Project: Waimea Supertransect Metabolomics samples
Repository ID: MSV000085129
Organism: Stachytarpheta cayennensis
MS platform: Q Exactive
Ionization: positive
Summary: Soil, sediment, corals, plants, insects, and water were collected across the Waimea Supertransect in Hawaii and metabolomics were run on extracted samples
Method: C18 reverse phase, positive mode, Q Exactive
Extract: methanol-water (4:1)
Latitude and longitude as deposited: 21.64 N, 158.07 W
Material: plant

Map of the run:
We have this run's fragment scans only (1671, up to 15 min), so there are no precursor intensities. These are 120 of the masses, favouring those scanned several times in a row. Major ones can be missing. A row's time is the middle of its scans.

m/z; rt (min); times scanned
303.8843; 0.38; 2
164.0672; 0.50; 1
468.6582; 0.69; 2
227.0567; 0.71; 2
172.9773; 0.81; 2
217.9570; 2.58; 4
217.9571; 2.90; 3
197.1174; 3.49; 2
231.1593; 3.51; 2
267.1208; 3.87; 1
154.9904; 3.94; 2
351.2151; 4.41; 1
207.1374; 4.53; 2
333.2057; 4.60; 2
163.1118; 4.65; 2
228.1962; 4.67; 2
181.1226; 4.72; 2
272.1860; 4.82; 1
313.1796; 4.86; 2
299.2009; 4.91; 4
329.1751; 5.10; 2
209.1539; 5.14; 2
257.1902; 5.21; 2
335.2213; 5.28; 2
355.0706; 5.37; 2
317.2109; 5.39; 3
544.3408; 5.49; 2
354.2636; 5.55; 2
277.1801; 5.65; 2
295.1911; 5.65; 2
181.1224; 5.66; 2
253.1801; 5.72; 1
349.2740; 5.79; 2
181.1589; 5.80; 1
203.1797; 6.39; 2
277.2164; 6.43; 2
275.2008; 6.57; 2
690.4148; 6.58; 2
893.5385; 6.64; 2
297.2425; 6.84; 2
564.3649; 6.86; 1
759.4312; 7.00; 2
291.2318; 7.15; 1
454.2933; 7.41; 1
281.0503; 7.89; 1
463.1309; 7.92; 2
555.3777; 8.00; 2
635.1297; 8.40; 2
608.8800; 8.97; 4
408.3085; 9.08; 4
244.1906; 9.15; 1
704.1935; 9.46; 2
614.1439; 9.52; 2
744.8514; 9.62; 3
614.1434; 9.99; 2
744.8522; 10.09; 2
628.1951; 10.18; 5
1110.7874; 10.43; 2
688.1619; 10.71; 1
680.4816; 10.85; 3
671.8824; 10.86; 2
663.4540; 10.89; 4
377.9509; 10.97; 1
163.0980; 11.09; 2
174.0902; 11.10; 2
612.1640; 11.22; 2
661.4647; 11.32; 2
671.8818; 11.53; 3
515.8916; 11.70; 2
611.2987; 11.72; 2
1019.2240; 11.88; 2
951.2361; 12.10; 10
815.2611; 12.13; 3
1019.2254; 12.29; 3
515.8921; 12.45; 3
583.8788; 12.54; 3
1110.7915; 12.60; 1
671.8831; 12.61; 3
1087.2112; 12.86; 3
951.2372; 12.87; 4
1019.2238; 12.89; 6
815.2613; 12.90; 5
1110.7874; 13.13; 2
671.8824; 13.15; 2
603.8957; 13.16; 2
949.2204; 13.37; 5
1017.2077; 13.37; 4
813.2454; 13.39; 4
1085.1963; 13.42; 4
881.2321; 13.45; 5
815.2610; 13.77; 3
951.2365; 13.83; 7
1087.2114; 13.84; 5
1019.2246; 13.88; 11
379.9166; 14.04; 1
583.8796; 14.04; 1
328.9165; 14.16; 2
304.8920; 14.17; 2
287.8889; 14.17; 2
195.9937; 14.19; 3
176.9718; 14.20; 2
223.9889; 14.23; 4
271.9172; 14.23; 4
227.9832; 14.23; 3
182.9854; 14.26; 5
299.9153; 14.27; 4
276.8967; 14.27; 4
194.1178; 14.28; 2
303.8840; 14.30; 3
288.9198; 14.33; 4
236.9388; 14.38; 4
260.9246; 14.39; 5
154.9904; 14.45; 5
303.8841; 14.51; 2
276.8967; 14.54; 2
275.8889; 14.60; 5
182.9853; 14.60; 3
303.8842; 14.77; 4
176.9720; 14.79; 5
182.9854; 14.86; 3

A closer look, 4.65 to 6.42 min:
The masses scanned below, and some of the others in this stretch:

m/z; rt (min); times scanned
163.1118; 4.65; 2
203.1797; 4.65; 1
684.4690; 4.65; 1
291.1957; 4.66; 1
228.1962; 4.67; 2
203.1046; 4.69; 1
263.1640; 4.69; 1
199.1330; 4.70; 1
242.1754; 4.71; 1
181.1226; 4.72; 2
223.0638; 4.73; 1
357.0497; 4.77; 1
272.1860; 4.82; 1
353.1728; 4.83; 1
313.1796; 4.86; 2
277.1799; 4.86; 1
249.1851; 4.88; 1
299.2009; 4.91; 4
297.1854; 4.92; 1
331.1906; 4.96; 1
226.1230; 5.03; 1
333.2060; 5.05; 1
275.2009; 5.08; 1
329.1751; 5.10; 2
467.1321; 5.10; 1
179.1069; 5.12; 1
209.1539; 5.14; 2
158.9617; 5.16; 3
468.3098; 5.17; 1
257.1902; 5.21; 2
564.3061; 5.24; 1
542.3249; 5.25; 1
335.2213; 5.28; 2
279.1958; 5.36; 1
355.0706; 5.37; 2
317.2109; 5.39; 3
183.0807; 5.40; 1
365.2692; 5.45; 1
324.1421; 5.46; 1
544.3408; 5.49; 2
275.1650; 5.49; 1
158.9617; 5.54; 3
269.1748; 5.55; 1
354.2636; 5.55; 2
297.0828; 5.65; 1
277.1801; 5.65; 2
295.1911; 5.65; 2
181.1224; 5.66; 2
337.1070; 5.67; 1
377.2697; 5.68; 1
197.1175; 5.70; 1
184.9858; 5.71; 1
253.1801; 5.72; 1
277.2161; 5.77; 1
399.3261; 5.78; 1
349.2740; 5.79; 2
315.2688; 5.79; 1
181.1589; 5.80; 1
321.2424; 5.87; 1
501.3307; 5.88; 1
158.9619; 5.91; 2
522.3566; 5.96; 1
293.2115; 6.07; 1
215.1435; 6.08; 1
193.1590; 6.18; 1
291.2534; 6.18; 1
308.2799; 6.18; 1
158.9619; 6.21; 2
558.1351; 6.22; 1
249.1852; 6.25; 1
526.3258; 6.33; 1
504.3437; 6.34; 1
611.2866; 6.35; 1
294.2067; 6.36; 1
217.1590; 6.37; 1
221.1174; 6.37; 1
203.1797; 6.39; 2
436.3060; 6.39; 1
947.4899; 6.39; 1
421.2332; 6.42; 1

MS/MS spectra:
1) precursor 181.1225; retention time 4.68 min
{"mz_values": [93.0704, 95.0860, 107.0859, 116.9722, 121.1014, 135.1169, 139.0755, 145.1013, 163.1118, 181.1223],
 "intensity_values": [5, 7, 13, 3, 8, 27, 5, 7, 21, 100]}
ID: [M+H]+ of Dihydroactinidiolide (C11H16O2); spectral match. CC1(C)CCCC2(C)OC(=O)C=C12.
Peak assignments:
  93.0704 C7H9+
  95.0860 C7H11+
  107.0859 C8H11+
  121.1014 C9H13+
  135.1169 C10H15+
  139.0755 C8H11O2+
  145.1013 C11H13+
  163.1118 C11H15O+
  181.1223 C11H17O2+ precursor

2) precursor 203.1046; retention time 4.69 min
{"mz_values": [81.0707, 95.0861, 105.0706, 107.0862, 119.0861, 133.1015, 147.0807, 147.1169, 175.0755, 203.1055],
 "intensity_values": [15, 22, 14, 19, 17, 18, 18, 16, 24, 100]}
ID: Appears at about the same time as scan 1, and the two masses fit one molecule, C11H16O2, as [M+H]+ there and [M+Na]+ here. That would make the ion C11H16NaO2+.
Peak assignments:
  81.0707 C6H9+
  95.0861 C7H11+
  105.0706 C8H9+
  107.0862 C8H11+
  119.0861 C9H11+
  133.1015 C10H13+
  147.0807 C10H11O+
  203.1055 C11H16NaO2+ precursor

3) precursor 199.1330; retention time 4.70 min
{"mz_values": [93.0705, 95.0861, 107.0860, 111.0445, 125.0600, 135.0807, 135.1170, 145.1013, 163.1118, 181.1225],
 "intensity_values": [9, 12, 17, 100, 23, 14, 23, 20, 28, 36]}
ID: Ion formula C11H19O3+; adduct and structure open. (p = 1.00).
Peak assignments:
  93.0705 C7H9+
  95.0861 C7H11+
  107.0860 C8H11+
  111.0445 C6H7O2+
  125.0600 C7H9O2+
  135.0807 C9H11O+
  135.1170 C10H15+
  145.1013 C11H13+
  163.1118 C11H15O+
  181.1225 C11H17O2+

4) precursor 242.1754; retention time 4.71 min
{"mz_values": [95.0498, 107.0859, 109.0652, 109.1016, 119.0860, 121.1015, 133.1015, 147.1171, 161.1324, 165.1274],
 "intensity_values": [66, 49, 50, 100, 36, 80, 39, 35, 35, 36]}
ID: Likely formula C13H20O3 ([M+NH4]+, ion C13H24NO3+). (p = 0.99).
Peak assignments:
  95.0498 C6H7O+
  107.0859 C8H11+
  109.0652 C7H9O+
  109.1016 C8H13+
  119.0860 C9H11+
  121.1015 C9H13+
  133.1015 C10H13+
  147.1171 C11H15+
  161.1324 C12H17+
  165.1274 C11H17O+

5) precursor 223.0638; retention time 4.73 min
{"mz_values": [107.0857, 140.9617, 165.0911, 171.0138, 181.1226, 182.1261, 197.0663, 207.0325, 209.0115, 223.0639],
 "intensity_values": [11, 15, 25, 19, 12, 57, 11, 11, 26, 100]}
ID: By mass alone: 107.0857 C8H11+. No formula scored well. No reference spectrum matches.

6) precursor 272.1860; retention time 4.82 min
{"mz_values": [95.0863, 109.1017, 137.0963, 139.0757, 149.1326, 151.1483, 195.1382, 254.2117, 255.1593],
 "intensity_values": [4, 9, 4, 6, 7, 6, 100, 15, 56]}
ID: Ion formula C14H26NO4+; adduct and structure open. (p = 1.00).
Peak assignments:
  95.0863 C7H11+
  109.1017 C8H13+
  137.0963 C9H13O+
  139.0757 C8H11O2+
  149.1326 C11H17+
  151.1483 C11H19+
  195.1382 C12H19O2+
  255.1593 C14H23O4+

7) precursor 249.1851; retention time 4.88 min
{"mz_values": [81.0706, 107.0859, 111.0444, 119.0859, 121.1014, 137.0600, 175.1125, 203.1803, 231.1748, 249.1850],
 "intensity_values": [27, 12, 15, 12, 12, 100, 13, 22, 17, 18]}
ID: Ion formula C16H25O2+; adduct and structure open. (p = 0.99).
Peak assignments:
  81.0706 C6H9+
  107.0859 C8H11+
  111.0444 C6H7O2+
  119.0859 C9H11+
  121.1014 C9H13+
  137.0600 C8H9O2+
  175.1125 C12H15O+
  203.1803 C15H23+
  231.1748 C16H23O+
  249.1850 C16H25O2+ precursor

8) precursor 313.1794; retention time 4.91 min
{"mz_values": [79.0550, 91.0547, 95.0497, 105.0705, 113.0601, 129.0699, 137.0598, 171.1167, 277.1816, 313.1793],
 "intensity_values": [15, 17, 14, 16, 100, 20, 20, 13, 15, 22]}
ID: Ion formula C20H25O3+; adduct and structure open. (p = 0.99).
Peak assignments:
  79.0550 C6H7+
  91.0547 C7H7+
  95.0497 C6H7O+
  105.0705 C8H9+
  113.0601 C6H9O2+
  129.0699 C10H9+
  137.0598 C8H9O2+
  171.1167 C13H15+
  313.1793 C20H25O3+ precursor

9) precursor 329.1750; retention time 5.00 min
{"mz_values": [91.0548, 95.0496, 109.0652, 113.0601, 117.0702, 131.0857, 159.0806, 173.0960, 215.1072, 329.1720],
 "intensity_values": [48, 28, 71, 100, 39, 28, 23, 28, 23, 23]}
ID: Likely formula C20H24O4 ([M+H]+, ion C20H25O4+). (p = 0.71).
Peak assignments:
  91.0548 C7H7+
  95.0496 C6H7O+
  109.0652 C7H9O+
  113.0601 C6H9O2+
  117.0702 C9H9+
  131.0857 C10H11+
  159.0806 C11H11O+
  173.0960 C12H13O+
  215.1072 C14H15O2+
  329.1720 C20H25O4+ precursor
Possible structures for C20H24O4 [M+H]+ (probability):
  Crocetin, CC(C=CC=C(C)C(=O)O)=CC=CC=C(C)C=CC=C(C)C(=O)O: 14%
  none of these: 86%

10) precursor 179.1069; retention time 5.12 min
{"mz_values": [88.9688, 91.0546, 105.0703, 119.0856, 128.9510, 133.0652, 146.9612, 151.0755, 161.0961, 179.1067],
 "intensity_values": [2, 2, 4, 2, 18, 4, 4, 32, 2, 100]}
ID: Likely formula C11H14O2 ([M+H]+, ion C11H15O2+). (p = 0.93).
Peak assignments:
  91.0546 C7H7+
  105.0703 C8H9+
  119.0856 C9H11+
  133.0652 C9H9O+
  151.0755 C9H11O2+
  161.0961 C11H13O+
  179.1067 C11H15O2+ precursor

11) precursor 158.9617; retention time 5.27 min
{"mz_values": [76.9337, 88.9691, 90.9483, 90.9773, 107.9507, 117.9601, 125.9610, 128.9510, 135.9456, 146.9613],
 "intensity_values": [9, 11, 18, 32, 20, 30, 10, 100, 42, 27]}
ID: Likely salt cluster ion. (p = 0.80)

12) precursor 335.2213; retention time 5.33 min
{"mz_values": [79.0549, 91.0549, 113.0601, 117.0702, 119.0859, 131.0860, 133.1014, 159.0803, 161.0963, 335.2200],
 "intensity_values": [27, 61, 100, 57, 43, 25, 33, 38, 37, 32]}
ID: Ion formula C20H31O4+; adduct and structure open. A better scan would help confirm this. (p = 0.96).
Peak assignments:
  79.0549 C6H7+
  91.0549 C7H7+
  113.0601 C6H9O2+
  117.0702 C9H9+
  119.0859 C9H11+
  131.0860 C10H11+
  133.1014 C10H13+
  159.0803 C11H11O+
  161.0963 C11H13O+
  335.2200 C20H31O4+ precursor

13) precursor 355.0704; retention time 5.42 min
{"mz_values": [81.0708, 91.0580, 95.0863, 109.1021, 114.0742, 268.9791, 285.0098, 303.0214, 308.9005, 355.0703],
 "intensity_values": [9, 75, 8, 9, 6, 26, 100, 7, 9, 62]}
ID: By mass alone: 109.1021 C8H13+, 95.0863 C7H11+, 81.0708 C6H9+. No formula scored well. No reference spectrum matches.

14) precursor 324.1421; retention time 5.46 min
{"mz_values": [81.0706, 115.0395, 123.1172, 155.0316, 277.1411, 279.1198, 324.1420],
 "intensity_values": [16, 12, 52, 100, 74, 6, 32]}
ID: Likely formula C14H23NO6 ([M+Na]+, ion C14H23NNaO6+). (p = 0.97). Likely class: Fatty Acyls.
Peak assignments:
  81.0706 C6H9+
  115.0395 C5H7O3+
  123.1172 C9H15+
  155.0316 C5H8NaO4+
  324.1420 C14H23NNaO6+ precursor

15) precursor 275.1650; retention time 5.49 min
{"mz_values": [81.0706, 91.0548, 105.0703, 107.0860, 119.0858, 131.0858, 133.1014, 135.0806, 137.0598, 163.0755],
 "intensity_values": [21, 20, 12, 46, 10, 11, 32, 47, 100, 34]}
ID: Ion formula C17H23O3+; adduct and structure open. (p = 1.00).
Peak assignments:
  81.0706 C6H9+
  91.0548 C7H7+
  105.0703 C8H9+
  107.0860 C8H11+
  119.0858 C9H11+
  131.0858 C10H11+
  133.1014 C10H13+
  135.0806 C9H11O+
  137.0598 C8H9O2+
  163.0755 C10H11O2+

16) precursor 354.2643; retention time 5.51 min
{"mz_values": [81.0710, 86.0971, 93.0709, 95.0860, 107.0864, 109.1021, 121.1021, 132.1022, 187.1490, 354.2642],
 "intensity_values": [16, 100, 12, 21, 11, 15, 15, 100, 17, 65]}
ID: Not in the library, but it fragments like FA 13:1 amide of leucine offset by +27.9949 = +CO. 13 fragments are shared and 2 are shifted. That gives C20H35NO4 ([M+H]+). The link is tentative.
Peak assignments:
  81.0710 C6H9+
  86.0971 C5H12N+
  93.0709 C7H9+
  95.0860 C7H11+
  107.0864 C8H11+
  109.1021 C8H13+
  121.1021 C9H13+
  132.1022 C6H14NO2+
  354.2642 C20H36NO4+ precursor

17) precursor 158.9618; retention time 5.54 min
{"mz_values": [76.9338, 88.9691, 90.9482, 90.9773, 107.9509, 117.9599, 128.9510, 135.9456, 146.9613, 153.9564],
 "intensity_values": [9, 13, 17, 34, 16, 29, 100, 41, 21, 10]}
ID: Likely salt cluster ion. (p = 0.80)

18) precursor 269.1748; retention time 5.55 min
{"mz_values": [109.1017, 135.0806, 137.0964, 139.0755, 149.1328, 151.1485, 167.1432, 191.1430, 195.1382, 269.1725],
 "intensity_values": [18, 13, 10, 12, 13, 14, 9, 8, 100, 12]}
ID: Likely formula C15H24O4 ([M+H]+, ion C15H25O4+). (p = 0.91).
Peak assignments:
  109.1017 C8H13+
  135.0806 C9H11O+
  137.0964 C9H13O+
  139.0755 C8H11O2+
  149.1328 C11H17+
  151.1485 C11H19+
  167.1432 C11H19O+
  191.1430 C13H19O+
  195.1382 C12H19O2+
  269.1725 C15H25O4+ precursor

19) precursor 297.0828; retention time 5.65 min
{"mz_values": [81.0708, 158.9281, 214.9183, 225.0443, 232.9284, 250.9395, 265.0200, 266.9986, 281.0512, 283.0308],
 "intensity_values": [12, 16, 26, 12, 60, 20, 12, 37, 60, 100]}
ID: By mass alone: 81.0708 C6H9+. No formula scored well. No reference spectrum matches.

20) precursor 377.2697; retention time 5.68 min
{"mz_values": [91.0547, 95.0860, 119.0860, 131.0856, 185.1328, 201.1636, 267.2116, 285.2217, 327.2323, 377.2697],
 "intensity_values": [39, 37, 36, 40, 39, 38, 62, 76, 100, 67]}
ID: Best ion formula, uncertain: C23H37O4+. (p = 0.80).
Peak assignments:
  91.0547 C7H7+
  95.0860 C7H11+
  119.0860 C9H11+
  131.0856 C10H11+
  185.1328 C14H17+
  201.1636 C15H21+
  267.2116 C20H27+
  285.2217 C20H29O+
  327.2323 C22H31O2+
  377.2697 C23H37O4+ precursor

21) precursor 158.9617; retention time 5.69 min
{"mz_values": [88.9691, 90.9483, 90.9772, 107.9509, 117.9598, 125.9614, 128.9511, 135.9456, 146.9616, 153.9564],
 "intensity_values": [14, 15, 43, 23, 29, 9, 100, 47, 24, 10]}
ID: Likely salt cluster ion. (p = 0.80)

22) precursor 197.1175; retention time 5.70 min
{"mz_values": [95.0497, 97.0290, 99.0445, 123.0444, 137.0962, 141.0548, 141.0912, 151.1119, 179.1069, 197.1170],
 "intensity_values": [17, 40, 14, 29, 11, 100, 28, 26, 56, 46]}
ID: Ion formula C11H17O3+; adduct and structure open. (p = 1.00).
Peak assignments:
  95.0497 C6H7O+
  97.0290 C5H5O2+
  99.0445 C5H7O2+
  123.0444 C7H7O2+
  137.0962 C9H13O+
  141.0548 C7H9O3+
  141.0912 C8H13O2+
  151.1119 C10H15O+
  179.1069 C11H15O2+
  197.1170 C11H17O3+ precursor

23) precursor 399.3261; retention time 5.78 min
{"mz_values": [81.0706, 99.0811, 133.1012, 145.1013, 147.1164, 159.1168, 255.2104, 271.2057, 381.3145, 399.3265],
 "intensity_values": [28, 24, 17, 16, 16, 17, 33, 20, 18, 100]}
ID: Ion formula C27H43O2+; adduct and structure open. (p = 1.00). Likely class: Steroids and steroid derivatives.
Peak assignments:
  81.0706 C6H9+
  99.0811 C6H11O+
  133.1012 C10H13+
  145.1013 C11H13+
  147.1164 C11H15+
  159.1168 C12H15+
  255.2104 C19H27+
  271.2057 C19H27O+
  399.3265 C27H43O2+ precursor

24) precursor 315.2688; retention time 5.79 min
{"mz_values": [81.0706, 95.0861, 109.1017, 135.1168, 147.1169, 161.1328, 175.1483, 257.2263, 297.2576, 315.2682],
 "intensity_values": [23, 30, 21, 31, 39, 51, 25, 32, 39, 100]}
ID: Ion formula C22H35O+; adduct and structure open. (p = 1.00).
Peak assignments:
  81.0706 C6H9+
  95.0861 C7H11+
  109.1017 C8H13+
  135.1168 C10H15+
  147.1169 C11H15+
  161.1328 C12H17+
  175.1483 C13H19+
  257.2263 C19H29+
  297.2576 C22H33+
  315.2682 C22H35O+ precursor
Possible structures (probability):
  Ganaxolone, CC(=O)C1CCC2C3CCC4CC(C)(O)CCC4(C)C3CCC12C as [M+H-H2O]+: 22%
  CC(=O)C1CCC2C3CC=C4CC(C)CCC4(C)C3CCC12C as [M+H]+: 19%
  CC(=O)C1CCC2C1(C)CCC1C3(C)CCC(O)CC3CCC12C as [M+H-H2O]+: 7%
  CC=C1CCC2C3CCC4CC(C)(O)CCC4(C)C3CC(O)C12C as [M+H-H2O]+: 7%
  CC(CO)C1CCC2C3CC=C4CC(O)CCC4(C)C3CCC12C as [M+H-H2O]+: 7%
  none of these: 38%

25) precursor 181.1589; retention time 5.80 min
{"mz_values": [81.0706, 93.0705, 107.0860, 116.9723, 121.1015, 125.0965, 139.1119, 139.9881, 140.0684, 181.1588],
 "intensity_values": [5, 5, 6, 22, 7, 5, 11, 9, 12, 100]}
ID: Likely formula C12H20O ([M+H]+, ion C12H21O+). (p = 0.81).
Peak assignments:
  81.0706 C6H9+
  93.0705 C7H9+
  107.0860 C8H11+
  121.1015 C9H13+
  125.0965 C8H13O+
  139.1119 C9H15O+
  181.1588 C12H21O+ precursor

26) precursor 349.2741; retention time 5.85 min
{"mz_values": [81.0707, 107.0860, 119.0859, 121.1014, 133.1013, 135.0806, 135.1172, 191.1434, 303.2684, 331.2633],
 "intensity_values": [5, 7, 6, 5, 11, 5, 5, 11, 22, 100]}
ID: Ion formula C22H37O3+; adduct and structure open. (p = 1.00).
Peak assignments:
  81.0707 C6H9+
  107.0860 C8H11+
  119.0859 C9H11+
  121.1014 C9H13+
  133.1013 C10H13+
  135.0806 C9H11O+
  135.1172 C10H15+
  191.1434 C13H19O+
  303.2684 C21H35O+
  331.2633 C22H35O2+

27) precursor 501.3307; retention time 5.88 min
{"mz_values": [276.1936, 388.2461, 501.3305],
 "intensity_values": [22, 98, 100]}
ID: Ion formula C27H46N2NaO5+; adduct and structure open. (p = 0.92).
Peak assignments:
  276.1936 C15H27NNaO2+
  388.2461 C21H35NNaO4+
  501.3305 C27H46N2NaO5+ precursor

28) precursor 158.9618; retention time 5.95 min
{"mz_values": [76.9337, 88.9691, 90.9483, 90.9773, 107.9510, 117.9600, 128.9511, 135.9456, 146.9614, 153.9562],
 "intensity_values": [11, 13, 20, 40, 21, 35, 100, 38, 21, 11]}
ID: Likely salt cluster ion. (p = 0.80)

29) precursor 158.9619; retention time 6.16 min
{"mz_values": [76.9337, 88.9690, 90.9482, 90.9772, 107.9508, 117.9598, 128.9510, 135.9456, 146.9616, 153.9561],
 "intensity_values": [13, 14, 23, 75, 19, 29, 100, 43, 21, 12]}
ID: Likely salt cluster ion. (p = 0.80)

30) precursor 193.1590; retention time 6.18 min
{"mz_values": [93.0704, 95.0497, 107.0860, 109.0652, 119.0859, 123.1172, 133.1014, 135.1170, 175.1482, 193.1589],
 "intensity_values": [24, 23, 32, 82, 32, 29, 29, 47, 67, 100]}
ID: Ion formula C13H21O+; adduct and structure open. (p = 1.00).
Peak assignments:
  93.0704 C7H9+
  95.0497 C6H7O+
  107.0860 C8H11+
  109.0652 C7H9O+
  119.0859 C9H11+
  123.1172 C9H15+
  133.1014 C10H13+
  135.1170 C10H15+
  175.1482 C13H19+
  193.1589 C13H21O+ precursor
Possible structures for C13H20O [M+H]+ (probability):
  Ionone, CC(=O)C=CC1C(C)=CCCC1(C)C: 39%
  pseudoionone, CC(=O)C=CC=C(C)CCC=C(C)C: 10%
  7-methyl-4-propan-2-yl-1,3,3a,4,5,7a-hexahydroinden-2-one, CC1=CCC(C(C)C)C2CC(=O)CC12: 4%
  none of these: 47%

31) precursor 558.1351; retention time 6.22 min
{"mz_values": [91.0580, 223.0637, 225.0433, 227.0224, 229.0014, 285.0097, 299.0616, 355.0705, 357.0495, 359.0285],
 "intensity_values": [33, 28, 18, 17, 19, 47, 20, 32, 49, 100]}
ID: Likely siloxane background ion. (p = 0.95)

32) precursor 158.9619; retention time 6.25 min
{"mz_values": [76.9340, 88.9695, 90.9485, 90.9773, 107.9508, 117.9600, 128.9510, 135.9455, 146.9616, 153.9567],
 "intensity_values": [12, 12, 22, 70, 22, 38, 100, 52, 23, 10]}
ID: Likely salt cluster ion. (p = 0.80)

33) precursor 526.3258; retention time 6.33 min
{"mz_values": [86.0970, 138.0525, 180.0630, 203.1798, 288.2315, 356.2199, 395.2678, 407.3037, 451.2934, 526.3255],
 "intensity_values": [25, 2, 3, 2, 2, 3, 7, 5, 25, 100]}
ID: Likely formula C28H45N3O5 ([M+Na]+, ion C28H45N3NaO5+). This ion alone may not settle the call. (p = 0.89).
Peak assignments:
  86.0970 C5H12N+
  138.0525 C5H9NNaO2+
  203.1798 C15H23+
  288.2315 C17H31NNaO+
  395.2678 C23H36N2NaO2+
  407.3037 C25H40N2NaO+
  451.2934 C26H40N2NaO3+
  526.3255 C28H45N3NaO5+ precursor

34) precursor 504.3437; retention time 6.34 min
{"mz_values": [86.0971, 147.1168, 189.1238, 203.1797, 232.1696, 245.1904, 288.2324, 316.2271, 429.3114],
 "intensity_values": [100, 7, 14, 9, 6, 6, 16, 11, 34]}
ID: Appears at about the same time as scan 33, and the two masses fit one molecule, C28H45N3O5, as [M+Na]+ there and [M+H]+ here. The ion is then C28H46N3O5+.
Peak assignments:
  86.0971 C5H12N+
  147.1168 C11H15+
  189.1238 C8H17N2O3+
  203.1797 C15H23+
  232.1696 C15H22NO+
  245.1904 C17H25O+
  288.2324 C19H30NO+
  316.2271 C20H30NO2+
  429.3114 C26H41N2O3+
Possible structures for C28H45N3O5 [M+H]+ (probability):
  Antillatoxin, C=C1CC(O)=NC(C)C(=O)N(C)C(C(C)C)C(O)=NCC(=O)OC(C(C)=CC(C)=CC(C)(C)C)C1C: 48%
  C=C1CC(=O)NC(C)C(=O)N(C)C(CCC)C(=O)NCC(=O)OC(C(C)=CC(C)=CC(C)(C)C)C1C: 11%
  none of these: 41%

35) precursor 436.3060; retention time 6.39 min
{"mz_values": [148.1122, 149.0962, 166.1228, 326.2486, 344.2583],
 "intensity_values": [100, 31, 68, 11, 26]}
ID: Ion formula C25H42NO5+; adduct and structure open. (p = 0.95).
Peak assignments:
  148.1122 C10H14N+
  149.0962 C10H13O+
  166.1228 C10H16NO+
  326.2486 C22H32NO+
  344.2583 C22H34NO2+

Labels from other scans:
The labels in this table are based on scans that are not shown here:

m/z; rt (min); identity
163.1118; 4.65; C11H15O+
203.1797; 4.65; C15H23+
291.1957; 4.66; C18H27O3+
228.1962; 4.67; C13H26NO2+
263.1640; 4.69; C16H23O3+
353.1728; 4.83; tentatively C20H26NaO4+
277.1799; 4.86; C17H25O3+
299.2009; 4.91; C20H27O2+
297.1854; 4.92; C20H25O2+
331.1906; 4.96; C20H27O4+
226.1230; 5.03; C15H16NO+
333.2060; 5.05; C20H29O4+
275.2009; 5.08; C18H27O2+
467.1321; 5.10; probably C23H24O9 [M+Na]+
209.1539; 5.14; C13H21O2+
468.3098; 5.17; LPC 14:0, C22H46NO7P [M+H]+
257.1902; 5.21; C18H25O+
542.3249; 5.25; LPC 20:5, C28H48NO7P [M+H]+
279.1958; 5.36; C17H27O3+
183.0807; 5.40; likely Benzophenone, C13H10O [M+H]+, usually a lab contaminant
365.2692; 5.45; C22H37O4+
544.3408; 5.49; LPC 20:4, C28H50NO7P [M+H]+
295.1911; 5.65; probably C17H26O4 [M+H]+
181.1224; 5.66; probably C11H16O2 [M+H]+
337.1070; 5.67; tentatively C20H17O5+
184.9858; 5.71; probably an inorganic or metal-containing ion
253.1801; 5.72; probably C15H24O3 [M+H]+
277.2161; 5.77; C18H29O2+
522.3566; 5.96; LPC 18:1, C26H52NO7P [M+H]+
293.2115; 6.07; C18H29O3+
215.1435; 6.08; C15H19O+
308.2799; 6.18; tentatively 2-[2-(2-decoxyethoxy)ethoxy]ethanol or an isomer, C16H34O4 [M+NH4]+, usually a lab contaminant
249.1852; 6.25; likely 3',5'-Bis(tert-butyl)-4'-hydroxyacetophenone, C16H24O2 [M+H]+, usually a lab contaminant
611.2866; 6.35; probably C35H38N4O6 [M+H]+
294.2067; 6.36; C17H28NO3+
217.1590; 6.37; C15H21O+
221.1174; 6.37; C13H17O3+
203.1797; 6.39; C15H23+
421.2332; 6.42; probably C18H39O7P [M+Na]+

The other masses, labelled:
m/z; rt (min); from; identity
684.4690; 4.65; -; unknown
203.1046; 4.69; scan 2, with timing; probably [M+Na]+ of the molecule that gives 181.1226 (putatively Dihydroactinidiolide)
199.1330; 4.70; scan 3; C11H19O3+
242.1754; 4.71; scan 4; probably C13H20O3 [M+NH4]+
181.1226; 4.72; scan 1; putatively Dihydroactinidiolide, C11H16O2 [M+H]+
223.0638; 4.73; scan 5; unknown
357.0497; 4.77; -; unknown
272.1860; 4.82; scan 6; C14H26NO4+
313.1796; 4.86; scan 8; C20H25O3+
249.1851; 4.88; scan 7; C16H25O2+
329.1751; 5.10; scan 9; probably C20H24O4 [M+H]+
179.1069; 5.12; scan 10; probably C11H14O2 [M+H]+
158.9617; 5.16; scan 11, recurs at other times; probably a salt cluster ion (perhaps background, or a peak's tail)
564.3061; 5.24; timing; probably [M+Na]+ of the molecule that gives 542.3249 (LPC 20:5)
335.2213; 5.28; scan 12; probably C20H31O4+
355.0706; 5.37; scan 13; unknown
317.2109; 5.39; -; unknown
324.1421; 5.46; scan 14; probably C14H23NO6 [M+Na]+
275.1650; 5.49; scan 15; C17H23O3+
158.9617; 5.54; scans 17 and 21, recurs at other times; probably a salt cluster ion (perhaps background, or a peak's tail)
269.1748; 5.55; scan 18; probably C15H24O4 [M+H]+
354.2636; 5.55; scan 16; probably C20H35NO4 [M+H]+
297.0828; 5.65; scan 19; unknown
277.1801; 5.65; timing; probably [M+H-H2O]+ of the molecule that gives 295.1911 (C17H26O4)
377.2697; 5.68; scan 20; tentatively C23H37O4+
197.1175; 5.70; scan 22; C11H17O3+
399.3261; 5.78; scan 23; C27H43O2+
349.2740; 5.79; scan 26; C22H37O3+
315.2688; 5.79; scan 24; C22H35O+
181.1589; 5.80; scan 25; probably C12H20O [M+H]+
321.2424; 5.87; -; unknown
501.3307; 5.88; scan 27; C27H46N2NaO5+
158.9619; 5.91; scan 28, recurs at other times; probably a salt cluster ion (perhaps background, or a peak's tail)
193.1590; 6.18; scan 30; C13H21O+
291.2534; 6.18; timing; probably [M+H]+ of the molecule that gives 308.2799 (tentatively 2-[2-(2-decoxyethoxy)ethoxy]ethanol or an isomer), usually a lab contaminant
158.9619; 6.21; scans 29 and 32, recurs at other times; probably a salt cluster ion (perhaps background, or a peak's tail)
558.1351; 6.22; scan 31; probably a siloxane background ion
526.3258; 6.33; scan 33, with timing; probably [M+Na]+ of the molecule that gives 504.3437 (C28H45N3O5)
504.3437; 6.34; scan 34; probably C28H45N3O5 [M+H]+
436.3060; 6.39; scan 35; C25H42NO5+
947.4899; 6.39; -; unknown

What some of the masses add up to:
- At 4.72 min, 2 masses probably come from one molecule, putatively Dihydroactinidiolide (C11H16O2): 181.1226 [M+H]+ and 203.1046 [M+Na]+.
- At 5.25 min, 2 masses probably come from one molecule, LPC 20:5 (C28H48NO7P): 542.3249 [M+H]+ and 564.3061 [M+Na]+.
- At 5.65 min, 2 masses probably come from one molecule, C17H26O4: 295.1911 [M+H]+ and 277.1801 [M+H-H2O]+.
- At 6.18 min, 2 masses probably come from one molecule, tentatively 2-[2-(2-decoxyethoxy)ethoxy]ethanol or an isomer (C16H34O4), usually a lab contaminant: 308.2799 [M+NH4]+ and 291.2534 [M+H]+.
- At 6.34 min, 2 masses probably come from one molecule, C28H45N3O5: 504.3437 [M+H]+ and 526.3258 [M+Na]+.